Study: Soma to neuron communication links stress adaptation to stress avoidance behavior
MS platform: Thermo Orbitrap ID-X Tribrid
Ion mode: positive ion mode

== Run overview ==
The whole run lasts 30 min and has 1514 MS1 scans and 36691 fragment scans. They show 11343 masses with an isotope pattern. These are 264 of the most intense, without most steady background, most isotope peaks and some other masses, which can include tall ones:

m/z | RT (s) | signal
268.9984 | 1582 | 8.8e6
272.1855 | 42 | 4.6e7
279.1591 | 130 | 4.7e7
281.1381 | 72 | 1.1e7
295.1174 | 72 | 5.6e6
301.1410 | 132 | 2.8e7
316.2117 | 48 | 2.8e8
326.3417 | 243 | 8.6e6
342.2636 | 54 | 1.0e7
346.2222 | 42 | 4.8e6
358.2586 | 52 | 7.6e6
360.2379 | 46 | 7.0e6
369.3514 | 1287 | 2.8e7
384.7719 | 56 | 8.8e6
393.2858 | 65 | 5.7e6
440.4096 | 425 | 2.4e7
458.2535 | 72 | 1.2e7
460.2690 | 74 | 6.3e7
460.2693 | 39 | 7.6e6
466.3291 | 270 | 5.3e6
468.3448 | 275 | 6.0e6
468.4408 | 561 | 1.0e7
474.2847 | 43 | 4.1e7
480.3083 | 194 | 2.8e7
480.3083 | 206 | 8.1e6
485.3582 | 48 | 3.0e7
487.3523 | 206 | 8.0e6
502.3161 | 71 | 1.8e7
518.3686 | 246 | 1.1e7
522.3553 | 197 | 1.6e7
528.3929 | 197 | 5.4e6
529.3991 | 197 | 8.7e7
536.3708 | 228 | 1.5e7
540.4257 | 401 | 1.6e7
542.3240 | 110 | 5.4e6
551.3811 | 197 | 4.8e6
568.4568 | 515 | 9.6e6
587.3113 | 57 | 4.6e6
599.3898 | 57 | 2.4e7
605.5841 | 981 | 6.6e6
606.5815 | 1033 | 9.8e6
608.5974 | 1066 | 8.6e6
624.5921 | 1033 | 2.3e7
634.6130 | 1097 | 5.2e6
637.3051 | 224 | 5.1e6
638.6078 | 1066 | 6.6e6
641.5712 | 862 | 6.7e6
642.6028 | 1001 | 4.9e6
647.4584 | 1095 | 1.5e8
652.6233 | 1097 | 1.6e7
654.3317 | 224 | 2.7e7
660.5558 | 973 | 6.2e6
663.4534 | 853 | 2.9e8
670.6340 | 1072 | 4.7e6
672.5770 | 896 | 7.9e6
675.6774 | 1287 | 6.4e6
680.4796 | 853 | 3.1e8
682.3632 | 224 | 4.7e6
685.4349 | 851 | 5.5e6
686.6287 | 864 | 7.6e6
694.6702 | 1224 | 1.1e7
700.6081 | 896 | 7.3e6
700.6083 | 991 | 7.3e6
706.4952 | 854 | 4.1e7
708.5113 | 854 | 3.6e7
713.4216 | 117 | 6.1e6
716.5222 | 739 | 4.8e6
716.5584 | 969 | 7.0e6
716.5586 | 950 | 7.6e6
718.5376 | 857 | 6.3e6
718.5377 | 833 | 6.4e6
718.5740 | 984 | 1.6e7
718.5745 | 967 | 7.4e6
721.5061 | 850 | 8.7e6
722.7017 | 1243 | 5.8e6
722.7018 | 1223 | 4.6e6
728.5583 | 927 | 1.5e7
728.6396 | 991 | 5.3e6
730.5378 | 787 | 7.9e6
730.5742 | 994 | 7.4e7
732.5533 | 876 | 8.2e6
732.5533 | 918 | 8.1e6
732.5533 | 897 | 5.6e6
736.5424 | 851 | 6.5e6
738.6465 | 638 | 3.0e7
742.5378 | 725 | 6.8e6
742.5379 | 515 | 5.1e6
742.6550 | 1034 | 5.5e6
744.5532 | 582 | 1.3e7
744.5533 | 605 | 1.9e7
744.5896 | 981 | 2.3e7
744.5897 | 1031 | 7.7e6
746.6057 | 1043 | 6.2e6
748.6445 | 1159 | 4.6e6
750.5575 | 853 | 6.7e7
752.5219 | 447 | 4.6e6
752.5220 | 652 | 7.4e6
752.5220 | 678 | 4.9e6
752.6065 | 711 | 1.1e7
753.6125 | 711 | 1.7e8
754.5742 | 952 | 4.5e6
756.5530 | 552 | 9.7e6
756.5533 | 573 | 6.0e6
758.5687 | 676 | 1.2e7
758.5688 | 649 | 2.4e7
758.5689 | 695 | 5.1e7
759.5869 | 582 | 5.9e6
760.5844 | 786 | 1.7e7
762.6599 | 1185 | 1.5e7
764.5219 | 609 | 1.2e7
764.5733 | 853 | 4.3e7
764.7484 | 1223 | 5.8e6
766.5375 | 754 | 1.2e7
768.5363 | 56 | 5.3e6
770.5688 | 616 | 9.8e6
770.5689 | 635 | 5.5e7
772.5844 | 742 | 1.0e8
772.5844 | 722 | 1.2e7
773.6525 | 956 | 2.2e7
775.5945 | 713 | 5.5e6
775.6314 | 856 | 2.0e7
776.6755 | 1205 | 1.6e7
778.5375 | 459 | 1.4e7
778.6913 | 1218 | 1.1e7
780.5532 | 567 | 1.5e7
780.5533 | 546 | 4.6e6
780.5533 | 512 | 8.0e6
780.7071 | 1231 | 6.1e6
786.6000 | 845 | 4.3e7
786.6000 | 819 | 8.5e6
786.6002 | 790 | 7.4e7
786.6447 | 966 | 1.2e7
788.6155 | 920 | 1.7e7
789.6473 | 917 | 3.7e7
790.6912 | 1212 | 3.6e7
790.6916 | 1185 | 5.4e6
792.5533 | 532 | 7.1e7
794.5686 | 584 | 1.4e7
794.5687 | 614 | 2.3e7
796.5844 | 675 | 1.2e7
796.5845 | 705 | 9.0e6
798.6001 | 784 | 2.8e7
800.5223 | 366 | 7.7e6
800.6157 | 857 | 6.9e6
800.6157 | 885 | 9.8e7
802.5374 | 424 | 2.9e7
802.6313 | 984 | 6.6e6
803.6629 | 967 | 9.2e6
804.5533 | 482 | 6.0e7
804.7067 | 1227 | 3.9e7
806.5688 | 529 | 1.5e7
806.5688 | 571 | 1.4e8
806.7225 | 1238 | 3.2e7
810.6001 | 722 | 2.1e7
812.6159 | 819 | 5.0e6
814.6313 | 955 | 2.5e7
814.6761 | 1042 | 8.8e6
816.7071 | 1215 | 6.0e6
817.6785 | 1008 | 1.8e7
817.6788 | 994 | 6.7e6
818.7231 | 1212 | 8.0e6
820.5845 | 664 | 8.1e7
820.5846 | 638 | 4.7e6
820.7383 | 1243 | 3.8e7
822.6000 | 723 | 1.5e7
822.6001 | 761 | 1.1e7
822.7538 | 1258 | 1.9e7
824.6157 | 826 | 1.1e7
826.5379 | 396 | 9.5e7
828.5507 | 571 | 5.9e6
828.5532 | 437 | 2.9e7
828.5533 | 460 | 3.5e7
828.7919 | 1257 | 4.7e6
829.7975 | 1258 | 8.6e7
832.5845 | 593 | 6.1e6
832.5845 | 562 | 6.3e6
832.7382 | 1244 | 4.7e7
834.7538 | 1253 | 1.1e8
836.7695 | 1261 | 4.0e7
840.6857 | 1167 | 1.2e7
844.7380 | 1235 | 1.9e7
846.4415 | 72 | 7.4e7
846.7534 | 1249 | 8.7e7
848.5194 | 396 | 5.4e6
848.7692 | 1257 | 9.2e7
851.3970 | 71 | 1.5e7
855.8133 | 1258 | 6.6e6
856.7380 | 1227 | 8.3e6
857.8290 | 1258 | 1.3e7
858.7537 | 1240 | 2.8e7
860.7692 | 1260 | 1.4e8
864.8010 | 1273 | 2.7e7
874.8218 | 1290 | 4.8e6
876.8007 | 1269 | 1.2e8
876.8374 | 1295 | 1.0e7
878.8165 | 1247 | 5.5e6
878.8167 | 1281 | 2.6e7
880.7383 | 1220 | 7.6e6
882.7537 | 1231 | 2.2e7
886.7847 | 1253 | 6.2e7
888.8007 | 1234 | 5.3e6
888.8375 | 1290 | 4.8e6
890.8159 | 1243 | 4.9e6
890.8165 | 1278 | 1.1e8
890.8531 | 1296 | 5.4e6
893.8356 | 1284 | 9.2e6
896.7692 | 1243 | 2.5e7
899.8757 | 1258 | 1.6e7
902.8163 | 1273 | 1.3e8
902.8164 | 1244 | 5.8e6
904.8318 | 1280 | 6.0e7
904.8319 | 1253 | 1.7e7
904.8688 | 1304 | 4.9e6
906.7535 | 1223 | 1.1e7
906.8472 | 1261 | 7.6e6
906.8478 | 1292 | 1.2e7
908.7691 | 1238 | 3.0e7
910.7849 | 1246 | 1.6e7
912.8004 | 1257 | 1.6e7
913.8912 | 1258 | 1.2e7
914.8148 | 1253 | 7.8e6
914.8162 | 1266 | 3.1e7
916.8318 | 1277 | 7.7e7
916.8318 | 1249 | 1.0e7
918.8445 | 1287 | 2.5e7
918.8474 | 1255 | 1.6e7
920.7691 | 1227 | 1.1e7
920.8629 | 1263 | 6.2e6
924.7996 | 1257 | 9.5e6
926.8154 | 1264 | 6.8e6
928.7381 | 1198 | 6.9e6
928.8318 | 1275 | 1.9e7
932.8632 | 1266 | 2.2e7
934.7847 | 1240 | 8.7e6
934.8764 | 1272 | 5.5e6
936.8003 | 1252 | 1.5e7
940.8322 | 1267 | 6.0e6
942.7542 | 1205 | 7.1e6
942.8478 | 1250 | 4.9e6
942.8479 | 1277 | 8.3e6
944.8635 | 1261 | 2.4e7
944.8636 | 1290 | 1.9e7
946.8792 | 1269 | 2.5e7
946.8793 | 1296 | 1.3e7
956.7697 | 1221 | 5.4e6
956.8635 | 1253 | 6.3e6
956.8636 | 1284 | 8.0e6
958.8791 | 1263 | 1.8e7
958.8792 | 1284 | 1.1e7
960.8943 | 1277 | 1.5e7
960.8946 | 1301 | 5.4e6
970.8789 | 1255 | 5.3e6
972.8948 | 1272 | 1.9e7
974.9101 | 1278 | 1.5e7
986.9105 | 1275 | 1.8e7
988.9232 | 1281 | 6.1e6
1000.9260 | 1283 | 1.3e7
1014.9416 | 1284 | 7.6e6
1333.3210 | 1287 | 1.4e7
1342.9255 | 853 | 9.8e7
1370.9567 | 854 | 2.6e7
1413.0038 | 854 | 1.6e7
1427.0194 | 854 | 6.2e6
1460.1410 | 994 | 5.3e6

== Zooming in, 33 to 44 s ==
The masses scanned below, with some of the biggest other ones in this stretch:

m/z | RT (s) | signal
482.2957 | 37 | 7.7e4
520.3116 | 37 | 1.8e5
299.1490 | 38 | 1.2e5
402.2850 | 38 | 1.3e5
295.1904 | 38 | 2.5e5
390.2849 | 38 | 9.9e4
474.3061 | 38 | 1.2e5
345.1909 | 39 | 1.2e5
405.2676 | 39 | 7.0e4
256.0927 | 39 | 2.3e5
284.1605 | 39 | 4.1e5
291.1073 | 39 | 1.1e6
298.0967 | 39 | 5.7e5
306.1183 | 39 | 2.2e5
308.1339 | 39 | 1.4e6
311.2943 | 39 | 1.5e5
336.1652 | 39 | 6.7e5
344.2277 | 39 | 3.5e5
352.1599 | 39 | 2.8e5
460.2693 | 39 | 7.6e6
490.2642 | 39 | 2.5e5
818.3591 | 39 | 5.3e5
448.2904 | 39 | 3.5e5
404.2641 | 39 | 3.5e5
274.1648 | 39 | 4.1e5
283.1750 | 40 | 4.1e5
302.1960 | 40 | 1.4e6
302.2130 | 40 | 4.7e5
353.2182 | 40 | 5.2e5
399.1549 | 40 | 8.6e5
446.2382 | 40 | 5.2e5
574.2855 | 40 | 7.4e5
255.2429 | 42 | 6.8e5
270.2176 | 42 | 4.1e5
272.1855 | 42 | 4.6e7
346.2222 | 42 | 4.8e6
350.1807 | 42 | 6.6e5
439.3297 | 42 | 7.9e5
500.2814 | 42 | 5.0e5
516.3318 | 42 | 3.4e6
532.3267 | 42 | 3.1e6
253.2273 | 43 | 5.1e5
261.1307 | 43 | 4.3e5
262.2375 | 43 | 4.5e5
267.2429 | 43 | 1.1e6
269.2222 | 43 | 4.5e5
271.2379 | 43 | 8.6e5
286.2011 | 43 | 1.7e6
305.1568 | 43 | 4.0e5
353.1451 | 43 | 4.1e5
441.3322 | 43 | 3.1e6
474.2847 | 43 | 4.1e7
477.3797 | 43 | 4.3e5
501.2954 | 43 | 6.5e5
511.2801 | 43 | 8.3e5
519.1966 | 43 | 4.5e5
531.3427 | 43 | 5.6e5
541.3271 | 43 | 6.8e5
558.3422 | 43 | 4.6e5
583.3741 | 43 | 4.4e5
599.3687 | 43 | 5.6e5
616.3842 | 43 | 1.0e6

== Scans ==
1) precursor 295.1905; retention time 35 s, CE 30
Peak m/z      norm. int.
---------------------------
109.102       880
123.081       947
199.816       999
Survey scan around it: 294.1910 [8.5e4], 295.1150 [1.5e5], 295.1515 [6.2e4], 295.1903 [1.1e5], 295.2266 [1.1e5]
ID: Composition C17H27O4+; not identified further. A better scan would help confirm this. The spectrum may be mixed.

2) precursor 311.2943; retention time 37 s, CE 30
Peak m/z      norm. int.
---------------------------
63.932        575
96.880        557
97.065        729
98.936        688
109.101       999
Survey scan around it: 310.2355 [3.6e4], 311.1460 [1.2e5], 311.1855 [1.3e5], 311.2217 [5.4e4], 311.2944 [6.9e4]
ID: Tentative composition C20H39O2+. The spectrum may be mixed.

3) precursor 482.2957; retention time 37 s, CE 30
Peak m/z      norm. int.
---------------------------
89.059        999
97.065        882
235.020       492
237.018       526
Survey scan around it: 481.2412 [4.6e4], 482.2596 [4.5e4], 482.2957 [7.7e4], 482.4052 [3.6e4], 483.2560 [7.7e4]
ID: Composition C22H44NO10+; not identified further. A better scan would help confirm this. The spectrum may be mixed.
Fragment ions: m/z 97.065 C6H9O+; m/z 89.059 C4H9O2+

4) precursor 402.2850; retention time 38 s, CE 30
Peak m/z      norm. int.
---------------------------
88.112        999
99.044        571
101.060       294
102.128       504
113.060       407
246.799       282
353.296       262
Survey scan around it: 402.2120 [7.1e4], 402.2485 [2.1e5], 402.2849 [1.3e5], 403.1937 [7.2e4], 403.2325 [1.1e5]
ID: Tentative composition C21H40NO6+. The spectrum may be mixed.
Fragment ions: m/z 113.060 C6H9O2+; m/z 102.128 C6H16N+; m/z 101.060 C5H9O2+; m/z 99.044 C5H7O2+; m/z 88.112 C5H14N+

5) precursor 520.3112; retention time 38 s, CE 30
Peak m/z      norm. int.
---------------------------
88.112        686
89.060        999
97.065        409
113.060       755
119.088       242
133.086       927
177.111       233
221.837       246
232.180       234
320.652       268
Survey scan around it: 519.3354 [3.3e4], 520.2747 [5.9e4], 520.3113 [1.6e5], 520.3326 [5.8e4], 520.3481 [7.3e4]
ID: Low-mass fragments fit 133.086 C6H13O3+, 113.060 C6H9O2+, 97.065 C6H9O+, 89.060 C4H9O2+, 88.112 C5H14N+. No confident formula. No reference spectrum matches. The spectrum may be mixed.

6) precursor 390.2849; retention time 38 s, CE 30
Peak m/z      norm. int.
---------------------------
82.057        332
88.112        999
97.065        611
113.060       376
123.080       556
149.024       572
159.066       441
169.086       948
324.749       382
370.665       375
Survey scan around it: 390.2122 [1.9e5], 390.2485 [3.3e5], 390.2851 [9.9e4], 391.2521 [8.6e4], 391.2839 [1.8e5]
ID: Tentative composition C20H40NO6+. A better scan would help confirm this. The spectrum may be mixed.
Fragment ions: m/z 169.086 C9H13O3+; m/z 159.066 C7H11O4+; m/z 149.024 C8H5O3+; m/z 123.080 C8H11O+; m/z 113.060 C6H9O2+; m/z 97.065 C6H9O+; m/z 88.112 C5H14N+

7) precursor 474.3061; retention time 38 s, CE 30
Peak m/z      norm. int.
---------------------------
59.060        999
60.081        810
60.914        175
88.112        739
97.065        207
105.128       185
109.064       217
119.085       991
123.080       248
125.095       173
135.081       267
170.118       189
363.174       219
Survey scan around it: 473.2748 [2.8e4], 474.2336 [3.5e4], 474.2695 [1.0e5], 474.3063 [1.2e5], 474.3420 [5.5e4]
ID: Tentative composition C24H44NO8+. This spectrum alone may not be enough to confirm it. The spectrum may be mixed.
Fragment ions: m/z 170.118 C9H16NO2+; m/z 125.095 C8H13O+; m/z 123.080 C8H11O+; m/z 119.085 C9H11+; m/z 109.064 C7H9O+; m/z 97.065 C6H9O+

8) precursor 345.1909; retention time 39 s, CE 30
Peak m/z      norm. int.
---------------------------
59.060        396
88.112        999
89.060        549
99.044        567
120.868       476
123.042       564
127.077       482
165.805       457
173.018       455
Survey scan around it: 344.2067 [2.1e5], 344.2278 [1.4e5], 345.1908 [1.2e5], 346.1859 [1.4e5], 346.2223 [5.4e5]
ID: Composition C17H29O7+; not identified further. Another ion of the same compound would help confirm this. The spectrum may be mixed.

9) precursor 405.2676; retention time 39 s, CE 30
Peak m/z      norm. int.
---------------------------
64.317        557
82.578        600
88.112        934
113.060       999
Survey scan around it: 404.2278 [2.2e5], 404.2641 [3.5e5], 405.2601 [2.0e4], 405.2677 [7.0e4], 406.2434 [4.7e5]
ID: Tentative composition C20H38NO7+. What was isolated is the M+1 isotope of that ion. The spectrum may be mixed.

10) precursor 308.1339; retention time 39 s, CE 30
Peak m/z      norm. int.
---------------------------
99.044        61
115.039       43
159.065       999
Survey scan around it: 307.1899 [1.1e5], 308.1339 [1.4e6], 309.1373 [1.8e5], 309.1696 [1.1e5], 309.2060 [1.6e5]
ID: Likely formula C12H18O8 ([M+NH4]+, ion C12H22NO8+).
Chance of each structure for C12H18O8 [M+NH4]+: 0.11 2,3-diacetyloxypropyl 2-acetyloxypropanoate, CC(=O)OCC(COC(=O)C(C)OC(C)=O)OC(C)=O; 0.08 2-(3-acetyloxypropanoyloxy)ethyl 3-acetyloxypropanoate, CC(=O)OCCC(=O)OCCOC(=O)CCOC(C)=O; 0.03 CC(=O)OCC(COC(C)=O)OC(=O)C(C)OC(C)=O (in silico); 0.03 5-(1,3-diacetyloxypropan-2-yloxy)-5-oxopentanoic acid, CC(=O)OCC(COC(C)=O)OC(=O)CCCC(=O)O; 0.75 something else
Fragment ions: m/z 159.065 C7H11O4+; m/z 115.039 C5H7O3+; m/z 99.044 C5H7O2+

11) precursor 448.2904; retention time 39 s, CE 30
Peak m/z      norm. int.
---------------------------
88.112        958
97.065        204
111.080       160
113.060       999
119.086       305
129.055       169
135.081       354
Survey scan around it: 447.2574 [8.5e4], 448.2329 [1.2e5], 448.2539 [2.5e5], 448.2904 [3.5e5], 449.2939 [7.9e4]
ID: Low-mass fragments fit 129.055 C6H9O3+, 119.086 C9H11+, 113.060 C6H9O2+, 111.080 C7H11O+, 97.065 C6H9O+, 88.112 C5H14N+. No confident formula. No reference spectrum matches. The spectrum may be mixed.

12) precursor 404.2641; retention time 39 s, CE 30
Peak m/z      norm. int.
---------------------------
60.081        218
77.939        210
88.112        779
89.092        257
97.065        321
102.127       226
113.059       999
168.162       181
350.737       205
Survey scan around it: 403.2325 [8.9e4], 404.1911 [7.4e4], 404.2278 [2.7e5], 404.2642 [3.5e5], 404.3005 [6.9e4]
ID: Tentative composition C20H38NO7+. A better scan would help confirm this. The spectrum may be mixed.
Fragment ions: m/z 113.059 C6H9O2+; m/z 102.127 C6H16N+; m/z 97.065 C6H9O+; m/z 88.112 C5H14N+; m/z 60.081 C3H10N+

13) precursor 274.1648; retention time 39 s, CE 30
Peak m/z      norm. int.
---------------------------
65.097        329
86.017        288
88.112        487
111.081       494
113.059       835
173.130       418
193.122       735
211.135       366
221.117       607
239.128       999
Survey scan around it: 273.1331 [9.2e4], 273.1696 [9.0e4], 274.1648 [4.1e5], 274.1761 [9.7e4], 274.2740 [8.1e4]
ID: Composition C13H24NO5+; not identified further.
Fragment ions: m/z 239.128 C13H19O4+; m/z 221.117 C13H17O3+; m/z 193.122 C12H17O2+; m/z 113.059 C6H9O2+; m/z 111.081 C7H11O+

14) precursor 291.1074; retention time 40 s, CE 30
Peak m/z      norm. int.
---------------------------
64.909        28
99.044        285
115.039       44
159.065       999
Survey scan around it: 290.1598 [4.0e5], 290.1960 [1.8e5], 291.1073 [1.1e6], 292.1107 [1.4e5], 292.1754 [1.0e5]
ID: Comes out with scan 10, and the two masses fit one molecule, C12H18O8, as [M+NH4]+ there and [M+H]+ here. That would make the ion C12H19O8+.
Fragment ions: m/z 159.065 C7H11O4+; m/z 115.039 C5H7O3+; m/z 99.044 C5H7O2+

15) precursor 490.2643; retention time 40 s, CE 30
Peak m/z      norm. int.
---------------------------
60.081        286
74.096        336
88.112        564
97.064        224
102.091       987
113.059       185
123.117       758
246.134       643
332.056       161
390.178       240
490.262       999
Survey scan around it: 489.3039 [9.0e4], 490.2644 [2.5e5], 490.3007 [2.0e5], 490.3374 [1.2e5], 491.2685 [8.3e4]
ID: Low-mass fragments fit 123.117 C9H15+, 102.091 C5H12NO+, 97.064 C6H9O+, 88.112 C5H14N+, 74.096 C4H12N+, 60.081 C3H10N+. No confident formula. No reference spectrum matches. The spectrum may be mixed.

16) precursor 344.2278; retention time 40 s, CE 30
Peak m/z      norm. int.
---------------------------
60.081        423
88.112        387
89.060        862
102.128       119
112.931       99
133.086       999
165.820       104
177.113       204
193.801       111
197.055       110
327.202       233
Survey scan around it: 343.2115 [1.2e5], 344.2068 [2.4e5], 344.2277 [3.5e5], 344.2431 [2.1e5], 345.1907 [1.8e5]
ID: Composition C14H34NO8+; not identified further.
Fragment ions: m/z 133.086 C6H13O3+; m/z 89.060 C4H9O2+

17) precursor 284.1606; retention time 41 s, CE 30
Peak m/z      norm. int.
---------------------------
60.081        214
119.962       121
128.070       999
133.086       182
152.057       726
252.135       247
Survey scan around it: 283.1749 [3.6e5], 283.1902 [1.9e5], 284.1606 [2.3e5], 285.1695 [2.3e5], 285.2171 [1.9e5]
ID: Low-mass fragments fit 133.086 C6H13O3+, 128.070 C6H10NO2+, 60.081 C3H10N+. No confident formula. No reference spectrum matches. The spectrum may be mixed.

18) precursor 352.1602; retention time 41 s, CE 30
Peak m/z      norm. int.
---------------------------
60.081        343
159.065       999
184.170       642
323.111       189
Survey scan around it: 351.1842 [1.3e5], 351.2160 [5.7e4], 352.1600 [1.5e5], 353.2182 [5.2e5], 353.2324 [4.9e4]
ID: Tentative composition C14H26NO9+.
Fragment ions: m/z 184.170 C11H22NO+; m/z 159.065 C7H11O4+; m/z 60.081 C3H10N+

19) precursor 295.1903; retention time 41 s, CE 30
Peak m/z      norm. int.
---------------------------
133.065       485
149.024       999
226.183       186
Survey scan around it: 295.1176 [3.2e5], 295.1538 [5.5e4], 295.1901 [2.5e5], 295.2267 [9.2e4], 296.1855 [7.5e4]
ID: Composition C17H27O4+; not identified further.
Fragment ions: m/z 149.024 C8H5O3+; m/z 133.065 C9H9O+

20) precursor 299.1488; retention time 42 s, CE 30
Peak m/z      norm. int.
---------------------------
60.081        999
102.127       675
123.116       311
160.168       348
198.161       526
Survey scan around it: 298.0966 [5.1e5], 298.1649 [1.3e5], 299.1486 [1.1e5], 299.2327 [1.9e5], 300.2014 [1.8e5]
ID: Tentative composition C15H23O6+. Another ion of the same compound would help confirm this. The spectrum may be mixed.

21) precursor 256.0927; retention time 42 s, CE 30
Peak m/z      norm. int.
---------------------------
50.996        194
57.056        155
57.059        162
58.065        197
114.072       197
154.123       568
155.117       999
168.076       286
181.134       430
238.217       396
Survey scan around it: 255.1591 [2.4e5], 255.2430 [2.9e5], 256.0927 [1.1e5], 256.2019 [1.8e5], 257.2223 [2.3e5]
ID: Composition C10H14N3O5+; not identified further. A better scan would help confirm this. The spectrum may be mixed.

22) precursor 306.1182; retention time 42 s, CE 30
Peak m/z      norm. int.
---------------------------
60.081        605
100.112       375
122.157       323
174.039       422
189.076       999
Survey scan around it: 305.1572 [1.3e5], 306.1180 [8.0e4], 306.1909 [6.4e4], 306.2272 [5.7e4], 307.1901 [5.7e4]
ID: Tentative composition C12H20NO8+. The spectrum may be mixed.
Fragment ions: m/z 189.076 C8H13O5+; m/z 174.039 C6H8NO5+; m/z 100.112 C6H14N+; m/z 60.081 C3H10N+

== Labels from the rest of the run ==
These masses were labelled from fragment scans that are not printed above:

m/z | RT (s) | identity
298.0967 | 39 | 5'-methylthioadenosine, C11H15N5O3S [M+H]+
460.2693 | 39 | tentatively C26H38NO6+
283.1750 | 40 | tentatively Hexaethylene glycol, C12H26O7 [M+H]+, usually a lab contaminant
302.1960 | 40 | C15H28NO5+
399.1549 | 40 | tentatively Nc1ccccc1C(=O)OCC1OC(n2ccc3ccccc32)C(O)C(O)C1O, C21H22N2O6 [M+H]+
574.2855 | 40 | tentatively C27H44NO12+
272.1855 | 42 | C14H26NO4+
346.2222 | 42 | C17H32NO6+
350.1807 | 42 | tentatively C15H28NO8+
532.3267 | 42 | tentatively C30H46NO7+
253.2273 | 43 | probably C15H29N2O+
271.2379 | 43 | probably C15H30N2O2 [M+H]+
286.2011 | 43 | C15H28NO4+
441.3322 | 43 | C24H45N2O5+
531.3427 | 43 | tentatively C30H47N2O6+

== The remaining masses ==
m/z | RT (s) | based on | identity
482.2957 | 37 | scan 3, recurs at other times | probably C22H44NO10+ (the spectrum may be mixed) (perhaps background, or a peak's tail)
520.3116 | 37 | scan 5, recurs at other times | unknown (perhaps background, or a peak's tail)
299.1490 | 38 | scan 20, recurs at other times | tentatively C15H23O6+ (the spectrum may be mixed) (perhaps background, or a peak's tail)
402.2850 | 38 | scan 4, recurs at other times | tentatively C21H40NO6+ (the spectrum may be mixed) (perhaps background, or a peak's tail)
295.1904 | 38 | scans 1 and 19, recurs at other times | probably C17H27O4+ (the spectrum may be mixed) (perhaps background, or a peak's tail)
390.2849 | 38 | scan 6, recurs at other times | tentatively C20H40NO6+ (the spectrum may be mixed) (perhaps background, or a peak's tail)
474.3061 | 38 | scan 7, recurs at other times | tentatively C24H44NO8+ (the spectrum may be mixed) (perhaps background, or a peak's tail)
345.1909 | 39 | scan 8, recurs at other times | probably C17H29O7+ (the spectrum may be mixed) (perhaps background, or a peak's tail)
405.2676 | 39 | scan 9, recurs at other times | perhaps an isotope peak of C20H38NO7+ (perhaps background, or a peak's tail)
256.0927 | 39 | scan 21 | probably C10H14N3O5+ (the spectrum may be mixed)
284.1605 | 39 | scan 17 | unknown
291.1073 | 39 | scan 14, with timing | probably [M+H]+ of the molecule that gives 308.1339 (C12H18O8)
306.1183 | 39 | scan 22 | tentatively C12H20NO8+ (the spectrum may be mixed)
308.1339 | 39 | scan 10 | probably C12H18O8 [M+NH4]+
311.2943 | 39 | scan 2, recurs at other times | tentatively C20H39O2+ (the spectrum may be mixed) (perhaps background, or a peak's tail)
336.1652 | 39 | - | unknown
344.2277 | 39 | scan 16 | C14H34NO8+
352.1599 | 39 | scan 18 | tentatively C14H26NO9+
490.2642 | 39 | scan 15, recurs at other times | unknown (perhaps background, or a peak's tail)
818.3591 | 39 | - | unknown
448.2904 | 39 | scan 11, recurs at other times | unknown (perhaps background, or a peak's tail)
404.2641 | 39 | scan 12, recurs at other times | tentatively C20H38NO7+ (the spectrum may be mixed) (perhaps background, or a peak's tail)
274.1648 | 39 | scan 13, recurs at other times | C13H24NO5+ (perhaps background, or a peak's tail)
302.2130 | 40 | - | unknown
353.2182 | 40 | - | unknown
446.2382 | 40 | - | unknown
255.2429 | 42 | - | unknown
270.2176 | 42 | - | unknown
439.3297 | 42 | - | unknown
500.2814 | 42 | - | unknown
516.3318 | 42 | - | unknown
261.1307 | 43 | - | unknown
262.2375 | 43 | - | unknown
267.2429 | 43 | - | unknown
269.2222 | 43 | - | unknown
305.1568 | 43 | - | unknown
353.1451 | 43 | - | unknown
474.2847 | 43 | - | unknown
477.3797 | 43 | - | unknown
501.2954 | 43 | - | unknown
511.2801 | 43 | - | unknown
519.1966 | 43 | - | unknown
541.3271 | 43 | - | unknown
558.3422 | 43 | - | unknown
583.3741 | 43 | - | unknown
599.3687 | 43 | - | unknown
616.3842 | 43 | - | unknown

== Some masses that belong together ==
- At 39 s, 2 masses probably come from one molecule, C12H18O8: 308.1339 [M+NH4]+ and 291.1073 [M+H]+.